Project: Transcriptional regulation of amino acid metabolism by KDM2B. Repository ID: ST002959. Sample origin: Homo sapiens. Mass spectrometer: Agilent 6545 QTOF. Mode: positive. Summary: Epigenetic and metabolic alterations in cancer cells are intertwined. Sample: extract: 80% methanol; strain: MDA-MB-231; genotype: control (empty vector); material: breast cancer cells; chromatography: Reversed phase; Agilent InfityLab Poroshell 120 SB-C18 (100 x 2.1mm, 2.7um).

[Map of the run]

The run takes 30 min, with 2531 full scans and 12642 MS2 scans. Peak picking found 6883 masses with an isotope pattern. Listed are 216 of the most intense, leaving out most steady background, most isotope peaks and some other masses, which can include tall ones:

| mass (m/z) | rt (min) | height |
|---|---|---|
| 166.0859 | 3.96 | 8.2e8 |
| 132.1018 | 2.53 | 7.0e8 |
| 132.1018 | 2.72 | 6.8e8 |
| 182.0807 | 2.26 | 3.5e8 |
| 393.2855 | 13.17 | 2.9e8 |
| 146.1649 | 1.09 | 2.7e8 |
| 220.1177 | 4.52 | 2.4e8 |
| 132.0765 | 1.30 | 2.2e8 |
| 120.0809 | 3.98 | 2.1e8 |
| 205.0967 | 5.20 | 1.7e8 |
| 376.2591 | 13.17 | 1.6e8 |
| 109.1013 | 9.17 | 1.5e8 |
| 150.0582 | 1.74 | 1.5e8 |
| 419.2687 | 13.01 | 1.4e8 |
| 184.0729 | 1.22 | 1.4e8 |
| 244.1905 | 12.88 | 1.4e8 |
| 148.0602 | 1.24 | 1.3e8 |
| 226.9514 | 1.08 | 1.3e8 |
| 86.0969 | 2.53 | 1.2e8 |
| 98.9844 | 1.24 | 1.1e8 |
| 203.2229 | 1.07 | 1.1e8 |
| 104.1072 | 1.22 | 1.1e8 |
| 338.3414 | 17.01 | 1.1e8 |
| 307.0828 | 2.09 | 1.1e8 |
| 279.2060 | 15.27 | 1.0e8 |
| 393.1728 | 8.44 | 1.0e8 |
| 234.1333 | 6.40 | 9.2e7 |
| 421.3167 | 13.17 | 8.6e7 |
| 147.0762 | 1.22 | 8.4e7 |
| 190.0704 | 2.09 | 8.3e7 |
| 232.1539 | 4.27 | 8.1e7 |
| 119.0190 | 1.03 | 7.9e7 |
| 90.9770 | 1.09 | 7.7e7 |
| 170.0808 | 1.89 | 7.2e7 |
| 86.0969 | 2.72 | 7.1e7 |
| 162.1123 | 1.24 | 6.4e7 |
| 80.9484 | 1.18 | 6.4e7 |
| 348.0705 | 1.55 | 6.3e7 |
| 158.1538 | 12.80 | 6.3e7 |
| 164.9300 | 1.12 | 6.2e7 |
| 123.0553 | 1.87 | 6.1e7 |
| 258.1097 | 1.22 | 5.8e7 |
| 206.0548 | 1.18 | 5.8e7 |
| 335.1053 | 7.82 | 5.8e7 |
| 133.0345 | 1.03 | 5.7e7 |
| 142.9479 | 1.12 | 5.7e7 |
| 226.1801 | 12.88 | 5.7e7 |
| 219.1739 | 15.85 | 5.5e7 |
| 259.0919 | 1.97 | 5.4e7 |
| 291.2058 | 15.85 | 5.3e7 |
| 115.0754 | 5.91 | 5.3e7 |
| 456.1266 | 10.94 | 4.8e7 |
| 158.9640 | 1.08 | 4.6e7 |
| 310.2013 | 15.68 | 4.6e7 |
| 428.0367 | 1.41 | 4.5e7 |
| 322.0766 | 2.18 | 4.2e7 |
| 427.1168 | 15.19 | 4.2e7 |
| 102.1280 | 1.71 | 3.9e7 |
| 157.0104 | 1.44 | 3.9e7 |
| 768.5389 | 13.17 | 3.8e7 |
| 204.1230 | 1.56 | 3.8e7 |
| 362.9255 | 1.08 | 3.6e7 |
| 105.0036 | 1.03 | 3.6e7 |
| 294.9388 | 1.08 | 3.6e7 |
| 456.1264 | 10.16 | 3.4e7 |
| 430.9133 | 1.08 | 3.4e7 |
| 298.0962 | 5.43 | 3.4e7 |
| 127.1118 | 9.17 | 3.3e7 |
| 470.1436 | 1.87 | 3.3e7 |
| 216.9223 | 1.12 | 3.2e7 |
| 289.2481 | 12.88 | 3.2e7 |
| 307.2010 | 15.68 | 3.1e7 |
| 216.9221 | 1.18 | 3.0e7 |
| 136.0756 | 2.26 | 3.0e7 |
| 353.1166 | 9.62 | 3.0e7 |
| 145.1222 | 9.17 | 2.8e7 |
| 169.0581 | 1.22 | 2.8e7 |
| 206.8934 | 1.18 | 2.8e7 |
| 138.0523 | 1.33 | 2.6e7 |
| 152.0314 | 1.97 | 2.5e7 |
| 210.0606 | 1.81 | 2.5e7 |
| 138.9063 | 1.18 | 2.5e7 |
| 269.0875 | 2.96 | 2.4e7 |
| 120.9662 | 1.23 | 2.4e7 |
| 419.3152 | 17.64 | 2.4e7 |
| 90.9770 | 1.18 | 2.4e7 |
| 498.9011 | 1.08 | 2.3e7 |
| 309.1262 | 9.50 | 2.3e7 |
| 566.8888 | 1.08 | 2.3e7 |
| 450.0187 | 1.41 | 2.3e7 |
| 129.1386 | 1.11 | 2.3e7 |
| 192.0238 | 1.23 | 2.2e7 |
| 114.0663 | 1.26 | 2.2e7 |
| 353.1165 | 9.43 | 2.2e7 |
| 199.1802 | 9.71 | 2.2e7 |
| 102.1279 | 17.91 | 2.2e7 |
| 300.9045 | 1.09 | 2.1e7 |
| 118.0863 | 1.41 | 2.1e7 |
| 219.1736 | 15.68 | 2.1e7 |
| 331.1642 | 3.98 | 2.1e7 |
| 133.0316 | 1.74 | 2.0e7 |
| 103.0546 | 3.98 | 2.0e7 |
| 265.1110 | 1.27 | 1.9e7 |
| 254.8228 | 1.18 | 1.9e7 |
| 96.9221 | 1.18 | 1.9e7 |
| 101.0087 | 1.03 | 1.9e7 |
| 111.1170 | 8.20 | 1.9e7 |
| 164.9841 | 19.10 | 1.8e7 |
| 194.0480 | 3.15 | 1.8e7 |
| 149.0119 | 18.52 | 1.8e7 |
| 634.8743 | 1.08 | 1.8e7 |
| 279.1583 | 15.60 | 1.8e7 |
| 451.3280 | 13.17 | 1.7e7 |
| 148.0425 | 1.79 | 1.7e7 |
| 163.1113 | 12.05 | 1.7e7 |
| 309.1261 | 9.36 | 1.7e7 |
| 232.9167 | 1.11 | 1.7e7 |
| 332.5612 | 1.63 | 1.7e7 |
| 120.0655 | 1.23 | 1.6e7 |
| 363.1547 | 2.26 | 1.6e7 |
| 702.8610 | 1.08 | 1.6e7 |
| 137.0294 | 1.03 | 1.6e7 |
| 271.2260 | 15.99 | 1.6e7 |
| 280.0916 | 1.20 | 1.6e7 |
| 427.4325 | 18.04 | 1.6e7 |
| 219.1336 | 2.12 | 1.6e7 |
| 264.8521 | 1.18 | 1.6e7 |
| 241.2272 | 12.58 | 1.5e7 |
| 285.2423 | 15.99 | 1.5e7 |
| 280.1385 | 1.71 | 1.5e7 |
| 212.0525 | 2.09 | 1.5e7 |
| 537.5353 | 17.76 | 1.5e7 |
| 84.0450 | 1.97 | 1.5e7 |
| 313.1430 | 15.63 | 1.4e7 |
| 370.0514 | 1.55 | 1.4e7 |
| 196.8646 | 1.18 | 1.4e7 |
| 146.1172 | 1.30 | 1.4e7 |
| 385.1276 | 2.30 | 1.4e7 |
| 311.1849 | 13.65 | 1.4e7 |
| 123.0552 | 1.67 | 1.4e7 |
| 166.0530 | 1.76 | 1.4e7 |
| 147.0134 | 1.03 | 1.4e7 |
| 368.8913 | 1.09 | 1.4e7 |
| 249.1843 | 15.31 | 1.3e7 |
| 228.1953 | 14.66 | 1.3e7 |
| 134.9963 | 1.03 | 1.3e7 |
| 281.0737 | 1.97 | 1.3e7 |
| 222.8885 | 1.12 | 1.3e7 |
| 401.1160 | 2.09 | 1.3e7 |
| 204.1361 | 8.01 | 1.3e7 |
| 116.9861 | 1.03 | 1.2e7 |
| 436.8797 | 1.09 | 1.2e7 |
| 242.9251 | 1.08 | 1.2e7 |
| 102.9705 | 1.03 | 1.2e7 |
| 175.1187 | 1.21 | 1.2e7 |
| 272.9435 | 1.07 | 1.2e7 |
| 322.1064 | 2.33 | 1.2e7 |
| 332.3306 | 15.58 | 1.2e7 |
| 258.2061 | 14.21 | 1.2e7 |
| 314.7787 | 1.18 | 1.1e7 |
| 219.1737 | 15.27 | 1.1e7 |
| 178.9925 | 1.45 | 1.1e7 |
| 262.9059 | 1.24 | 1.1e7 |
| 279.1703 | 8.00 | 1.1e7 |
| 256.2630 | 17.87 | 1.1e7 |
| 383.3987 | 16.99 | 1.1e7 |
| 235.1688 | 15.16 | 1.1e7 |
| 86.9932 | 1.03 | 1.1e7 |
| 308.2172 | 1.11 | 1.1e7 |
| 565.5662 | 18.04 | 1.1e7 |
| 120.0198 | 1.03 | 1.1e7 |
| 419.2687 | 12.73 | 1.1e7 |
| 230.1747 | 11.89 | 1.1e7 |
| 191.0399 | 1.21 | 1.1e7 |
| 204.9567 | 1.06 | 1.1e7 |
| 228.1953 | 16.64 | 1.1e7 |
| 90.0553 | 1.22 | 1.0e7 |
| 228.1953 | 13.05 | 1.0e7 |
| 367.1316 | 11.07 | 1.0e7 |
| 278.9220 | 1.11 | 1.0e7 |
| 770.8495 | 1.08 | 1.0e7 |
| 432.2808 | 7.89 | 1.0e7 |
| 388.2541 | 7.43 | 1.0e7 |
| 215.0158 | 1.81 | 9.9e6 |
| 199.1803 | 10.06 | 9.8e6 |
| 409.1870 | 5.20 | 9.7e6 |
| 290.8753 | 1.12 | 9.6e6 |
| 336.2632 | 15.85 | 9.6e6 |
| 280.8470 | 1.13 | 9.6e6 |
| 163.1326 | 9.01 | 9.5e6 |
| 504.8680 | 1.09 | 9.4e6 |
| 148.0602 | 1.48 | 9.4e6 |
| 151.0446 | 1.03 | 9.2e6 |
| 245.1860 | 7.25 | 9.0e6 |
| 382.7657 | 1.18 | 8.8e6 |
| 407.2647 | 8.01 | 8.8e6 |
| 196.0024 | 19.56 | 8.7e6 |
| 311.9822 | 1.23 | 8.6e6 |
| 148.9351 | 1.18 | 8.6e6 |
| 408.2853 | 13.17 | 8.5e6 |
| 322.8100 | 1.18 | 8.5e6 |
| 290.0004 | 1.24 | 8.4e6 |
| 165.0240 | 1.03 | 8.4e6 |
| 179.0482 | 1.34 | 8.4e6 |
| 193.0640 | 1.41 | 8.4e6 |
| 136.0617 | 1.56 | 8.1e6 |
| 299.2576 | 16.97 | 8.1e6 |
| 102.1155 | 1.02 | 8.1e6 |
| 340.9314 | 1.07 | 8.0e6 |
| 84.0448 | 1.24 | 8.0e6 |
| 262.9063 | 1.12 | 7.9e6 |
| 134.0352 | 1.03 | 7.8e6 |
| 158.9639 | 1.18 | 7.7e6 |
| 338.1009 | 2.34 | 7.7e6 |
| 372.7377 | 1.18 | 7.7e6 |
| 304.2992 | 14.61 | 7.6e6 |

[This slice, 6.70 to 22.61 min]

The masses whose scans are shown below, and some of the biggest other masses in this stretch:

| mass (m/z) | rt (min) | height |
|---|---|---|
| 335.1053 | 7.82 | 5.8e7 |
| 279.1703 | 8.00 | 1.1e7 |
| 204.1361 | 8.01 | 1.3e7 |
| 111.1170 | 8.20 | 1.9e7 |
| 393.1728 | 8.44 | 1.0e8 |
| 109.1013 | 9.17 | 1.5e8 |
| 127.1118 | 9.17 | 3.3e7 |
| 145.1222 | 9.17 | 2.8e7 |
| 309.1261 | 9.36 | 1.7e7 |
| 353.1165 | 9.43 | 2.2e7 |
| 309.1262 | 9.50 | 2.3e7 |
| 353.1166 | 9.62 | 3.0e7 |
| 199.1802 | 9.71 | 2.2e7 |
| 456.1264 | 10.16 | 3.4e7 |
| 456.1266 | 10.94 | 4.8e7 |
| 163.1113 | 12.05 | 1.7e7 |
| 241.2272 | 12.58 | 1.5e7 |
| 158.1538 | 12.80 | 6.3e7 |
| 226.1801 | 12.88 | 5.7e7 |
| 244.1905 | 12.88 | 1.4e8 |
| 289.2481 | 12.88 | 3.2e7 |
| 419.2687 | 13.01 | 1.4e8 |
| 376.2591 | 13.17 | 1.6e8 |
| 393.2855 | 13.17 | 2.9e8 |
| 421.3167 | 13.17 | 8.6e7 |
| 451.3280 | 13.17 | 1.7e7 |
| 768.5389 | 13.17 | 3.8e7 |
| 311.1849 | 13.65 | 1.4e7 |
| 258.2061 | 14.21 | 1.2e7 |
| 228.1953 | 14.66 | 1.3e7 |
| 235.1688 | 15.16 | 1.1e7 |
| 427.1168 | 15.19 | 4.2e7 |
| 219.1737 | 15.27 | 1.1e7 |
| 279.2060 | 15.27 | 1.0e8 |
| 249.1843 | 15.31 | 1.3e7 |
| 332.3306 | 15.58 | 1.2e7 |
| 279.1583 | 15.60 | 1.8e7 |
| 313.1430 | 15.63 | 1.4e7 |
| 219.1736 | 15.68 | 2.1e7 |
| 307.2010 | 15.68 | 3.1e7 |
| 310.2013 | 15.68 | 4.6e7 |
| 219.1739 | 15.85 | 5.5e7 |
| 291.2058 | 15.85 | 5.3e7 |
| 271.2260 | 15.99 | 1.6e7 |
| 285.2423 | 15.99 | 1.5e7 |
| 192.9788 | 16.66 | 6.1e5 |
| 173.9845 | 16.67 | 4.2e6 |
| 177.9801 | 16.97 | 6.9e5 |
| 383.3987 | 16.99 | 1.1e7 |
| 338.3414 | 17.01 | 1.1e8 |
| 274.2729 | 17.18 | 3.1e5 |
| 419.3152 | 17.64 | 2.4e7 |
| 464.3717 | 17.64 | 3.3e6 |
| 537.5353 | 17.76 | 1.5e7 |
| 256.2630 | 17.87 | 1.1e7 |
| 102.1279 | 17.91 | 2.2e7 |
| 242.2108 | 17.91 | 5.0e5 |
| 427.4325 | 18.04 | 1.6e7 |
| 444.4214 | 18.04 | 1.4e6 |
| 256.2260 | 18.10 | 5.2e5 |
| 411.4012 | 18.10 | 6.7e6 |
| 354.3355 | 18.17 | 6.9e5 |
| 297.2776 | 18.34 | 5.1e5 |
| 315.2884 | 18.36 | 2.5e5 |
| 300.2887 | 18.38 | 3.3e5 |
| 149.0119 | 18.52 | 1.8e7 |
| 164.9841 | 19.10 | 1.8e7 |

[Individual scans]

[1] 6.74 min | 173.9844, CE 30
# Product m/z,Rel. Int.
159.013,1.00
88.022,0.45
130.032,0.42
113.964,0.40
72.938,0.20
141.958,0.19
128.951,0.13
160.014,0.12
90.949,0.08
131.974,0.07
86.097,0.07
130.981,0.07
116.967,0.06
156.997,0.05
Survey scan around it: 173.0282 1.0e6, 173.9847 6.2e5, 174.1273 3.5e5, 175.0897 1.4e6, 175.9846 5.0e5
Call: Likely inorganic or metal-containing ion.

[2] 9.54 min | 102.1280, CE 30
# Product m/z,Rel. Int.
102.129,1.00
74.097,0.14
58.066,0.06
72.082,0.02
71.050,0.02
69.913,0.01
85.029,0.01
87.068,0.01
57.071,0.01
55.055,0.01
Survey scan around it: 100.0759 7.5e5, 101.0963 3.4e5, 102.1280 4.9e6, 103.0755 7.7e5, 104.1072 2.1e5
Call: Likely Triethylamine, CCN(CC)CC (C6H15N, [M+H]+). Class: Organonitrogen compounds.
Peak assignments: 55.055 C4H7+; 57.071 C4H9+ loss of C2H7N; 58.066 C3H8N+ loss of C3H8; 72.082 C4H10N+ loss of C2H6; 74.097 C4H12N+ loss of C2H4; 102.129 C6H16N+ (precursor)
Ranked candidates for C6H15N [M+H]+: 76% Triethylamine, CCN(CC)CC; 24% other

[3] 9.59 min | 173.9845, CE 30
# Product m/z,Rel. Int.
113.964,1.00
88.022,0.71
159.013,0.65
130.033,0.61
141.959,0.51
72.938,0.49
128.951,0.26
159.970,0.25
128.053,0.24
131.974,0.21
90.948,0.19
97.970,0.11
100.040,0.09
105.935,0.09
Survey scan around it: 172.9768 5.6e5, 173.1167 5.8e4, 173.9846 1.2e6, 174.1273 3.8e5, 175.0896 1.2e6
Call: Likely inorganic or metal-containing ion.

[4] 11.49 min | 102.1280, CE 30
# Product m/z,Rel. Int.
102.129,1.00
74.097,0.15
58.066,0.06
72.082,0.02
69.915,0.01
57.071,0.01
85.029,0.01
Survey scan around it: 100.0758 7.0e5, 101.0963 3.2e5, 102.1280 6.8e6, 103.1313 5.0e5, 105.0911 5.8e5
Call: Likely Triethylamine, CCN(CC)CC (C6H15N, [M+H]+). Class: Organonitrogen compounds.
Peak assignments: 57.071 C4H9+ loss of C2H7N; 58.066 C3H8N+ loss of C3H8; 72.082 C4H10N+ loss of C2H6; 74.097 C4H12N+ loss of C2H4; 102.129 C6H16N+ (precursor)
Ranked candidates for C6H15N [M+H]+: 77% Triethylamine, CCN(CC)CC; 23% other

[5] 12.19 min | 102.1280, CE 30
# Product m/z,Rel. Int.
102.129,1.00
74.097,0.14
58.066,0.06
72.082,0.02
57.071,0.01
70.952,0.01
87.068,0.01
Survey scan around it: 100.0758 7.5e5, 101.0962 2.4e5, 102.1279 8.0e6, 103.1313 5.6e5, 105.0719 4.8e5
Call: Likely Triethylamine, CCN(CC)CC (C6H15N, [M+H]+). Class: Organonitrogen compounds.
Peak assignments: 57.071 C4H9+ loss of C2H7N; 58.066 C3H8N+ loss of C3H8; 72.082 C4H10N+ loss of C2H6; 74.097 C4H12N+ loss of C2H4; 102.129 C6H16N+ (precursor)
Ranked candidates for C6H15N [M+H]+: 77% Triethylamine, CCN(CC)CC; 23% other

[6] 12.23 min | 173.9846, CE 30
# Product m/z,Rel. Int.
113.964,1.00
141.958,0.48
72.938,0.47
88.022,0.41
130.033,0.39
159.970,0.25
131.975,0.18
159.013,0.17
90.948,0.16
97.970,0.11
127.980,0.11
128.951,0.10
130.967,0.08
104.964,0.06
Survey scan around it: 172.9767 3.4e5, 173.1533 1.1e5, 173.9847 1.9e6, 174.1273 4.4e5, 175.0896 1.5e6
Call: Likely inorganic or metal-containing ion.

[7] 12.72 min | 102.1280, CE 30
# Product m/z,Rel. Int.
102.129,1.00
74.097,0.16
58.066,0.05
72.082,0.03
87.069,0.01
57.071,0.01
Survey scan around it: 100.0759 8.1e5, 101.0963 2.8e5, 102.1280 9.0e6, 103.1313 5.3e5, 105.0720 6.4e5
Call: Likely Triethylamine, CCN(CC)CC (C6H15N, [M+H]+). Class: Organonitrogen compounds.
Peak assignments: 57.071 C4H9+ loss of C2H7N; 58.066 C3H8N+ loss of C3H8; 72.082 C4H10N+ loss of C2H6; 74.097 C4H12N+ loss of C2H4; 102.129 C6H16N+ (precursor)
Ranked candidates for C6H15N [M+H]+: 78% Triethylamine, CCN(CC)CC; 22% other

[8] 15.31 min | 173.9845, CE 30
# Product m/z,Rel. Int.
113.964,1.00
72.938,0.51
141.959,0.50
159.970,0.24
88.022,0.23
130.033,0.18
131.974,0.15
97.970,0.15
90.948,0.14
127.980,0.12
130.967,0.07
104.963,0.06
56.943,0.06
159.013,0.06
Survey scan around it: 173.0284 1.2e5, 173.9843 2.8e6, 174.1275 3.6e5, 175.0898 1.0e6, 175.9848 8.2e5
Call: Likely inorganic or metal-containing ion.

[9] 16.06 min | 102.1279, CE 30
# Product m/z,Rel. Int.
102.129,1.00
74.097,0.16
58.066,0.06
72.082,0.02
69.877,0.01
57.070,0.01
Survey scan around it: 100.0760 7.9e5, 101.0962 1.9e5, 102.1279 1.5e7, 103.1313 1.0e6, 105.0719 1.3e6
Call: Likely Triethylamine, CCN(CC)CC (C6H15N, [M+H]+). Class: Organonitrogen compounds.
Peak assignments: 58.066 C3H8N+ loss of C3H8; 72.082 C4H10N+ loss of C2H6; 74.097 C4H12N+ loss of C2H4; 102.129 C6H16N+ (precursor)
Ranked candidates for C6H15N [M+H]+: 77% Triethylamine, CCN(CC)CC; 23% other

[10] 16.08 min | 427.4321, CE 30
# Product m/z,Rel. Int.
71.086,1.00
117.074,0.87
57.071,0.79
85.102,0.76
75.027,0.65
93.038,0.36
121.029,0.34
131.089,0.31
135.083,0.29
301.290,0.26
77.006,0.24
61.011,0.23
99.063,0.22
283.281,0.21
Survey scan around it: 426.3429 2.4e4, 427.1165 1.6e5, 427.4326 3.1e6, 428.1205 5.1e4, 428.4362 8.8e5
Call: Small ions: 85.102 C6H13+, 71.086 C5H11+.

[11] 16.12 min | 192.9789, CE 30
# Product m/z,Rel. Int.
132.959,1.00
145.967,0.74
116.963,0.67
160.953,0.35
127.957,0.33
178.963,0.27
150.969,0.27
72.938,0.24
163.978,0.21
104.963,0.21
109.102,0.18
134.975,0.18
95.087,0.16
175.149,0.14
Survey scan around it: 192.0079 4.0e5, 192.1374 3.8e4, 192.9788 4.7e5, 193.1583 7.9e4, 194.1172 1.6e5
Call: Likely inorganic or metal-containing ion.

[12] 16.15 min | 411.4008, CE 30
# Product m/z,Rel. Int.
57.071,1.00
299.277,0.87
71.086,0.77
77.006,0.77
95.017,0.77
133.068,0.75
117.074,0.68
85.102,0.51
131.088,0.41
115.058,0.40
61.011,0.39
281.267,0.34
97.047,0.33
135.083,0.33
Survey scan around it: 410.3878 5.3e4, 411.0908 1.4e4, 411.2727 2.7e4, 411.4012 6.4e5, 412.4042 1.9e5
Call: Small ions: 85.102 C6H13+, 71.086 C5H11+.

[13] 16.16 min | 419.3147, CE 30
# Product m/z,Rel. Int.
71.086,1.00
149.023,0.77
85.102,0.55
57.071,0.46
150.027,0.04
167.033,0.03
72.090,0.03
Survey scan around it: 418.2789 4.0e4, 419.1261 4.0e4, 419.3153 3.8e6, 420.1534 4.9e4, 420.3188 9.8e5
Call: Small ions: 85.102 C6H13+, 71.086 C5H11+.

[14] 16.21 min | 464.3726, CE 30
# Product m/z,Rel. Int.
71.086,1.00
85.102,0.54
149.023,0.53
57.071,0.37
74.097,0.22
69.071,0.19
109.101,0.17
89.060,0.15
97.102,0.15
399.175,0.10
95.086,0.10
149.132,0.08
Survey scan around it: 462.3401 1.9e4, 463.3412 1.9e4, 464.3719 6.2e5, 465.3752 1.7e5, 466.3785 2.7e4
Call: Composition C28H50NO4+; not identified further.
Peak assignments: 57.071 C4H9+; 69.071 C5H9+; 71.086 C5H11+; 85.102 C6H13+; 95.086 C7H11+; 97.102 C7H13+; 109.101 C8H13+; 149.023 C8H5O3+

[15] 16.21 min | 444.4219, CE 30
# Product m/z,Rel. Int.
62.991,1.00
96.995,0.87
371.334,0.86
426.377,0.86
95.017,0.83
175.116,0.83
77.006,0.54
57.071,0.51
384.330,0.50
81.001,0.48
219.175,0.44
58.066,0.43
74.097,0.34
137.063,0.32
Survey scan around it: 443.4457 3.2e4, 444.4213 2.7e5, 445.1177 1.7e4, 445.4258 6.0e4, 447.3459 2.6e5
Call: Small ions: 74.097 C4H12N+.

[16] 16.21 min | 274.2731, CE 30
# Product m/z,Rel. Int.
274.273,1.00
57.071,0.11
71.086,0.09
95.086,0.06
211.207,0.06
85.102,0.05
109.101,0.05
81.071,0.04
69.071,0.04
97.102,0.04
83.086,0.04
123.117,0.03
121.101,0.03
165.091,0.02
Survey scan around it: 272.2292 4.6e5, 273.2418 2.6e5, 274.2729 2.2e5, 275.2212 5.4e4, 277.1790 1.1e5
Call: Small ions: 85.102 C6H13+, 69.071 C5H9+.

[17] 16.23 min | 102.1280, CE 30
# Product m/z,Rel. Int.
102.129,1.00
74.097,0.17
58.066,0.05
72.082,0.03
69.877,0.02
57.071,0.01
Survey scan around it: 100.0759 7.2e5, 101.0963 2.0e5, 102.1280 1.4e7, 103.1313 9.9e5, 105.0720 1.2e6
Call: Likely Triethylamine, CCN(CC)CC (C6H15N, [M+H]+). Class: Organonitrogen compounds.
Peak assignments: 57.071 C4H9+ loss of C2H7N; 58.066 C3H8N+ loss of C3H8; 72.082 C4H10N+ loss of C2H6; 74.097 C4H12N+ loss of C2H4; 102.129 C6H16N+ (precursor)
Ranked candidates for C6H15N [M+H]+: 77% Triethylamine, CCN(CC)CC; 23% other

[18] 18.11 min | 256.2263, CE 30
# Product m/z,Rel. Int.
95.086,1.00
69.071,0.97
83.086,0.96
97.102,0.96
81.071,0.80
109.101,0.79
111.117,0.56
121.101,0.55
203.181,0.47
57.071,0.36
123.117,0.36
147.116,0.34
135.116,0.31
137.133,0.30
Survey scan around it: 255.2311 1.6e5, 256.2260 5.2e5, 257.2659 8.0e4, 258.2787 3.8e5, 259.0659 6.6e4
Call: Composition C15H30NO2+; not identified further.
Peak assignments: 57.071 C4H9+ loss of C11H21NO2; 69.071 C5H9+ loss of C10H21NO2; 81.071 C6H9+ loss of C9H21NO2; 83.086 C6H11+ loss of C9H19NO2; 95.086 C7H11+ loss of C8H19NO2; 97.102 C7H13+ loss of C8H17NO2; 109.101 C8H13+ loss of C7H17NO2; 111.117 C8H15+ loss of C7H15NO2; 121.101 C9H13+; 123.117 C9H15+ loss of C6H15NO2; 137.133 C10H17+ loss of C5H13NO2; 203.181 C15H23+ loss of 2 H2O + NH3

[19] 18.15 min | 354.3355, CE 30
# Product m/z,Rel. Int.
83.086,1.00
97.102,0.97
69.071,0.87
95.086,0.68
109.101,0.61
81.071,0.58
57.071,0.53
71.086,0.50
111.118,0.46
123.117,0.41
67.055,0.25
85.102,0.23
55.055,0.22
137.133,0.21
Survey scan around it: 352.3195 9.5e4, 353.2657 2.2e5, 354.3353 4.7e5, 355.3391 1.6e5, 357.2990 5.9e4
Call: Composition C22H44NO2+; not identified further.
Peak assignments: 55.055 C4H7+; 57.071 C4H9+; 67.055 C5H7+; 69.071 C5H9+; 71.086 C5H11+; 81.071 C6H9+; 83.086 C6H11+; 85.102 C6H13+; 95.086 C7H11+; 97.102 C7H13+; 109.101 C8H13+; 111.118 C8H15+; 123.117 C9H15+; 137.133 C10H17+

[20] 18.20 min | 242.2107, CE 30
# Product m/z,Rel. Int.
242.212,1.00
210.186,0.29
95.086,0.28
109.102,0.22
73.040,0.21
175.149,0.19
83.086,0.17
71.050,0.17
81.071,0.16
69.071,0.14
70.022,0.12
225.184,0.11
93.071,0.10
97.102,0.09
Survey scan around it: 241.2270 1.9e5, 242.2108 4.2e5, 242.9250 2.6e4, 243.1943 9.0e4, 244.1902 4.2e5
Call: Composition C14H28NO2+; not identified further.
Peak assignments: 69.071 C5H9+ loss of C9H19NO2; 71.050 C4H7O+ loss of C10H21NO; 81.071 C6H9+ loss of C8H19NO2; 83.086 C6H11+ loss of C8H17NO2; 93.071 C7H9+; 95.086 C7H11+ loss of C7H17NO2; 97.102 C7H13+ loss of C7H15NO2; 109.102 C8H13+ loss of C6H15NO2; 175.149 C13H19+; 210.186 C13H24NO+ loss of CH4O; 242.212 C14H28NO2+ (precursor)

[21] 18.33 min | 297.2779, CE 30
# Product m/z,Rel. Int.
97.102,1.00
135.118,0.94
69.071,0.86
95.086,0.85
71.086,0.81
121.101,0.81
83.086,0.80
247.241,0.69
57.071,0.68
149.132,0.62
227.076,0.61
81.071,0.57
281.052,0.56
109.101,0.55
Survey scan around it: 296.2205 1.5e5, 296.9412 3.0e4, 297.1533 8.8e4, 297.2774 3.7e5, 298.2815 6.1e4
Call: Composition C19H37O2+; not identified further. Class: Fatty Acyls.
Peak assignments: 57.071 C4H9+; 69.071 C5H9+; 71.086 C5H11+; 81.071 C6H9+; 83.086 C6H11+; 95.086 C7H11+; 97.102 C7H13+; 109.101 C8H13+ loss of C11H24O2; 121.101 C9H13+; 135.118 C10H15+

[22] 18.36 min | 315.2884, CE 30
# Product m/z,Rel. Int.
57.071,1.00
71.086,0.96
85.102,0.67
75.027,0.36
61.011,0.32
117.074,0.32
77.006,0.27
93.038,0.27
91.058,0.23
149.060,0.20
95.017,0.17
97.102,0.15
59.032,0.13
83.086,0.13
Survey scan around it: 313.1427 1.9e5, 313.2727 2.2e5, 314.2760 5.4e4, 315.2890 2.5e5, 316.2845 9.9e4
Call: Composition C19H39O3+; not identified further.
Peak assignments: 57.071 C4H9+; 71.086 C5H11+; 83.086 C6H11+; 85.102 C6H13+; 97.102 C7H13+

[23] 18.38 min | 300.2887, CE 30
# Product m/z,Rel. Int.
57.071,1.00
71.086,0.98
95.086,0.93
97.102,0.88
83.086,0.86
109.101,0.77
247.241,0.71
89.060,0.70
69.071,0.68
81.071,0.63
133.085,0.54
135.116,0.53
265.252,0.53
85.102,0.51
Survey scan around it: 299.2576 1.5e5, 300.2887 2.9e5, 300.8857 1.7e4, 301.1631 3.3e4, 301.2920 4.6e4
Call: Composition C18H38NO2+; not identified further.
Peak assignments: 57.071 C4H9+; 69.071 C5H9+; 71.086 C5H11+; 81.071 C6H9+; 83.086 C6H11+; 85.102 C6H13+; 95.086 C7H11+; 97.102 C7H13+; 109.101 C8H13+
Ranked candidates for C18H37NO2 [M+H]+: 5% 6-hydroxyoctadecanamide, CCCCCCCCCCCCC(O)CCCCC(N)=O; 4% 7-hydroxyoctadecanamide, CCCCCCCCCCCC(O)CCCCCC(N)=O; 4% 3-hydroxyoctadecanamide, CCCCCCCCCCCCCCCC(O)CC(N)=O (in silico); 3% 4-hydroxyoctadecanamide, CCCCCCCCCCCCCCC(O)CCC(N)=O; 84% other

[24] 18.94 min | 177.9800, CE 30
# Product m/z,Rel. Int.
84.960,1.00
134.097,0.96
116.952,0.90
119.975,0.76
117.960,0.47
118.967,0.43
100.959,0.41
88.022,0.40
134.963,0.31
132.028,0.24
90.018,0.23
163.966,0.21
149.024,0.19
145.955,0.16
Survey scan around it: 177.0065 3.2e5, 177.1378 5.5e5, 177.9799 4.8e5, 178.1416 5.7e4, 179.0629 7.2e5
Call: Likely inorganic or metal-containing ion.

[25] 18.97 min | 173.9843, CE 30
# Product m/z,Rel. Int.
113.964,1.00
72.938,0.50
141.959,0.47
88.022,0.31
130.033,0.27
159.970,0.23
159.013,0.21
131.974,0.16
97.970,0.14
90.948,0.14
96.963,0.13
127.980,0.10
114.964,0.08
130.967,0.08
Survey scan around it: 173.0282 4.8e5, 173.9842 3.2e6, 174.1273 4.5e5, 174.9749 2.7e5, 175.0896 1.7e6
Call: Likely inorganic or metal-containing ion.

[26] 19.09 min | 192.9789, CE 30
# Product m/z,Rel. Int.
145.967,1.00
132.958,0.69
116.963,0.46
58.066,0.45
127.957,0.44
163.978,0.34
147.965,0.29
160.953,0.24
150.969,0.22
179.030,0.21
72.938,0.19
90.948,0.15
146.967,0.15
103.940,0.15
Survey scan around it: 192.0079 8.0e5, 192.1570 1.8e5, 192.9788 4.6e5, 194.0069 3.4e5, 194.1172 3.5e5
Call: Likely inorganic or metal-containing ion.

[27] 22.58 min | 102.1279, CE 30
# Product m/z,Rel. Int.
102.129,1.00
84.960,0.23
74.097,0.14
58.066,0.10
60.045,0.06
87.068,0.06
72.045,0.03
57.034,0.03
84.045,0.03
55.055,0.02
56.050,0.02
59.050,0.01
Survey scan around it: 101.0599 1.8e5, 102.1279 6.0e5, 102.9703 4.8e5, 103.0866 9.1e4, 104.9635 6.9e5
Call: Ion formula probably C6H16N+.

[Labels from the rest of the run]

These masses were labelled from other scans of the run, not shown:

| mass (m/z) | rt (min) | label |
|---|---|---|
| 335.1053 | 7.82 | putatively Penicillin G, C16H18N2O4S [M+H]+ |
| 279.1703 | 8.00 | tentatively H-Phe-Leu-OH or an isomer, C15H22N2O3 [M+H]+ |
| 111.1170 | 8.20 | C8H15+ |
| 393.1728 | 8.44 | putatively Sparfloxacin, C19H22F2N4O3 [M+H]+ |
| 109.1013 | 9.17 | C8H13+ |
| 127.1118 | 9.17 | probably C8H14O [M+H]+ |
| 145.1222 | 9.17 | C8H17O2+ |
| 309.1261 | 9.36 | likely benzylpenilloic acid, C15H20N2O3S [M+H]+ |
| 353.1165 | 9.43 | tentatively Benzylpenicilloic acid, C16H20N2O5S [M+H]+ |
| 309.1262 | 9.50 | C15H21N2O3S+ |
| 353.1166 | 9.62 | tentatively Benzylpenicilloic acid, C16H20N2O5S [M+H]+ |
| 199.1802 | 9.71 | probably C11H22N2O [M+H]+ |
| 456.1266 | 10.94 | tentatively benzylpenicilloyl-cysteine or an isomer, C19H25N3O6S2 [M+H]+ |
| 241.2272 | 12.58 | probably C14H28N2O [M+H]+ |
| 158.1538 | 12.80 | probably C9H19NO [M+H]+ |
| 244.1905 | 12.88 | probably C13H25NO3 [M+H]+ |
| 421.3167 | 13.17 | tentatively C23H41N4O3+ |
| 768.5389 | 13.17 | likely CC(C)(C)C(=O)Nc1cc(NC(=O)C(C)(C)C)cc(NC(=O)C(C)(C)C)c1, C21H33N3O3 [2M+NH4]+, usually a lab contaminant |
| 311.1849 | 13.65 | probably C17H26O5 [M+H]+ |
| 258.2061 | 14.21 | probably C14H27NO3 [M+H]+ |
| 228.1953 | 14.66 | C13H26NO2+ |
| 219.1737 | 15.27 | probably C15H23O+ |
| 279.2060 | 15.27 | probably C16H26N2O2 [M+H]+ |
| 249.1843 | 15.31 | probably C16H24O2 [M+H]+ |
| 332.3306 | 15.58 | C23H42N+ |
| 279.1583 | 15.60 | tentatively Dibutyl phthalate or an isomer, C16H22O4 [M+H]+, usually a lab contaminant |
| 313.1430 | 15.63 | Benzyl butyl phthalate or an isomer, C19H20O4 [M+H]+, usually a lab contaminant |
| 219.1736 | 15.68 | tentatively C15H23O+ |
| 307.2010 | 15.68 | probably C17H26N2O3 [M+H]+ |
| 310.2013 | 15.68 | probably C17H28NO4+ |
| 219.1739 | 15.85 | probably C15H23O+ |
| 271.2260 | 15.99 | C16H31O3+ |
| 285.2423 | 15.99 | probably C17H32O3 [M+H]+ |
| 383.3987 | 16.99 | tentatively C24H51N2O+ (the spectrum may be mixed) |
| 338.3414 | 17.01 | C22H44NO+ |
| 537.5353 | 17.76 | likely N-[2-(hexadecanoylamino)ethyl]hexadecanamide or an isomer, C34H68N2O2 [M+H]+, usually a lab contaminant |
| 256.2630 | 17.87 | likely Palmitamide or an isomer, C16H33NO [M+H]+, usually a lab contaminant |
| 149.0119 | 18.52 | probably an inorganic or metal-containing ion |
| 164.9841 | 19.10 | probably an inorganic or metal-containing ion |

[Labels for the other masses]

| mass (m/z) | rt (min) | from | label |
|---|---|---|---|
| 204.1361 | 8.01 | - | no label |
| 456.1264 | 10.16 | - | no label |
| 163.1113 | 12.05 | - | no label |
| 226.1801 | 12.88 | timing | probably [M+H-H2O]+ of the molecule that gives 244.1905 (C13H25NO3) |
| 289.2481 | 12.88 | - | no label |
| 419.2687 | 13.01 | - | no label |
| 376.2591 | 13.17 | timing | probably [M+H]+ of the molecule that gives 768.5389 (C21H33N3O3), usually a lab contaminant |
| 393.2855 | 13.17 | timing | probably [M+NH4]+ of the molecule that gives 768.5389 (C21H33N3O3), usually a lab contaminant |
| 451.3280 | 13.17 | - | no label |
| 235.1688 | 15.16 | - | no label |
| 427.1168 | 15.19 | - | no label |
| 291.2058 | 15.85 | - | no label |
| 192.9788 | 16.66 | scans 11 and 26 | probably an inorganic or metal-containing ion |
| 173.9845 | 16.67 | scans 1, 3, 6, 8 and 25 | probably an inorganic or metal-containing ion |
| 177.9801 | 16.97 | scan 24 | probably an inorganic or metal-containing ion |
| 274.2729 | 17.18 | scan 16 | no label |
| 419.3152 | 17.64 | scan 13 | no label |
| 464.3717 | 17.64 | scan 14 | C28H50NO4+ |
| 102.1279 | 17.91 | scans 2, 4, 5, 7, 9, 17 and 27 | likely Triethylamine, C6H15N [M+H]+, usually a lab contaminant |
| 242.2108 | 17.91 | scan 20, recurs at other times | C14H28NO2+ (perhaps background, or a peak's tail) |
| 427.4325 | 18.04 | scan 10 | no label |
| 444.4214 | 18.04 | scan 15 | no label |
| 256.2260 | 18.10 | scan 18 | C15H30NO2+ |
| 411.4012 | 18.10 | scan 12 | no label |
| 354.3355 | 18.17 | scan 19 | C22H44NO2+ |
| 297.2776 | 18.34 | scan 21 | C19H37O2+ |
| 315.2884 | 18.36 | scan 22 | C19H39O3+ |
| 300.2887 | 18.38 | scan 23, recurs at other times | C18H38NO2+ (perhaps background, or a peak's tail) |

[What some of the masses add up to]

- At 12.88 min, 2 masses probably come from one molecule, C13H25NO3: 244.1905 [M+H]+ and 226.1801 [M+H-H2O]+.
- At 13.17 min, 3 masses probably come from one molecule, likely CC(C)(C)C(=O)Nc1cc(NC(=O)C(C)(C)C)cc(NC(=O)C(C)(C)C)c1 (C21H33N3O3), usually a lab contaminant: 768.5389 [2M+NH4]+, 376.2591 [M+H]+ and 393.2855 [M+NH4]+.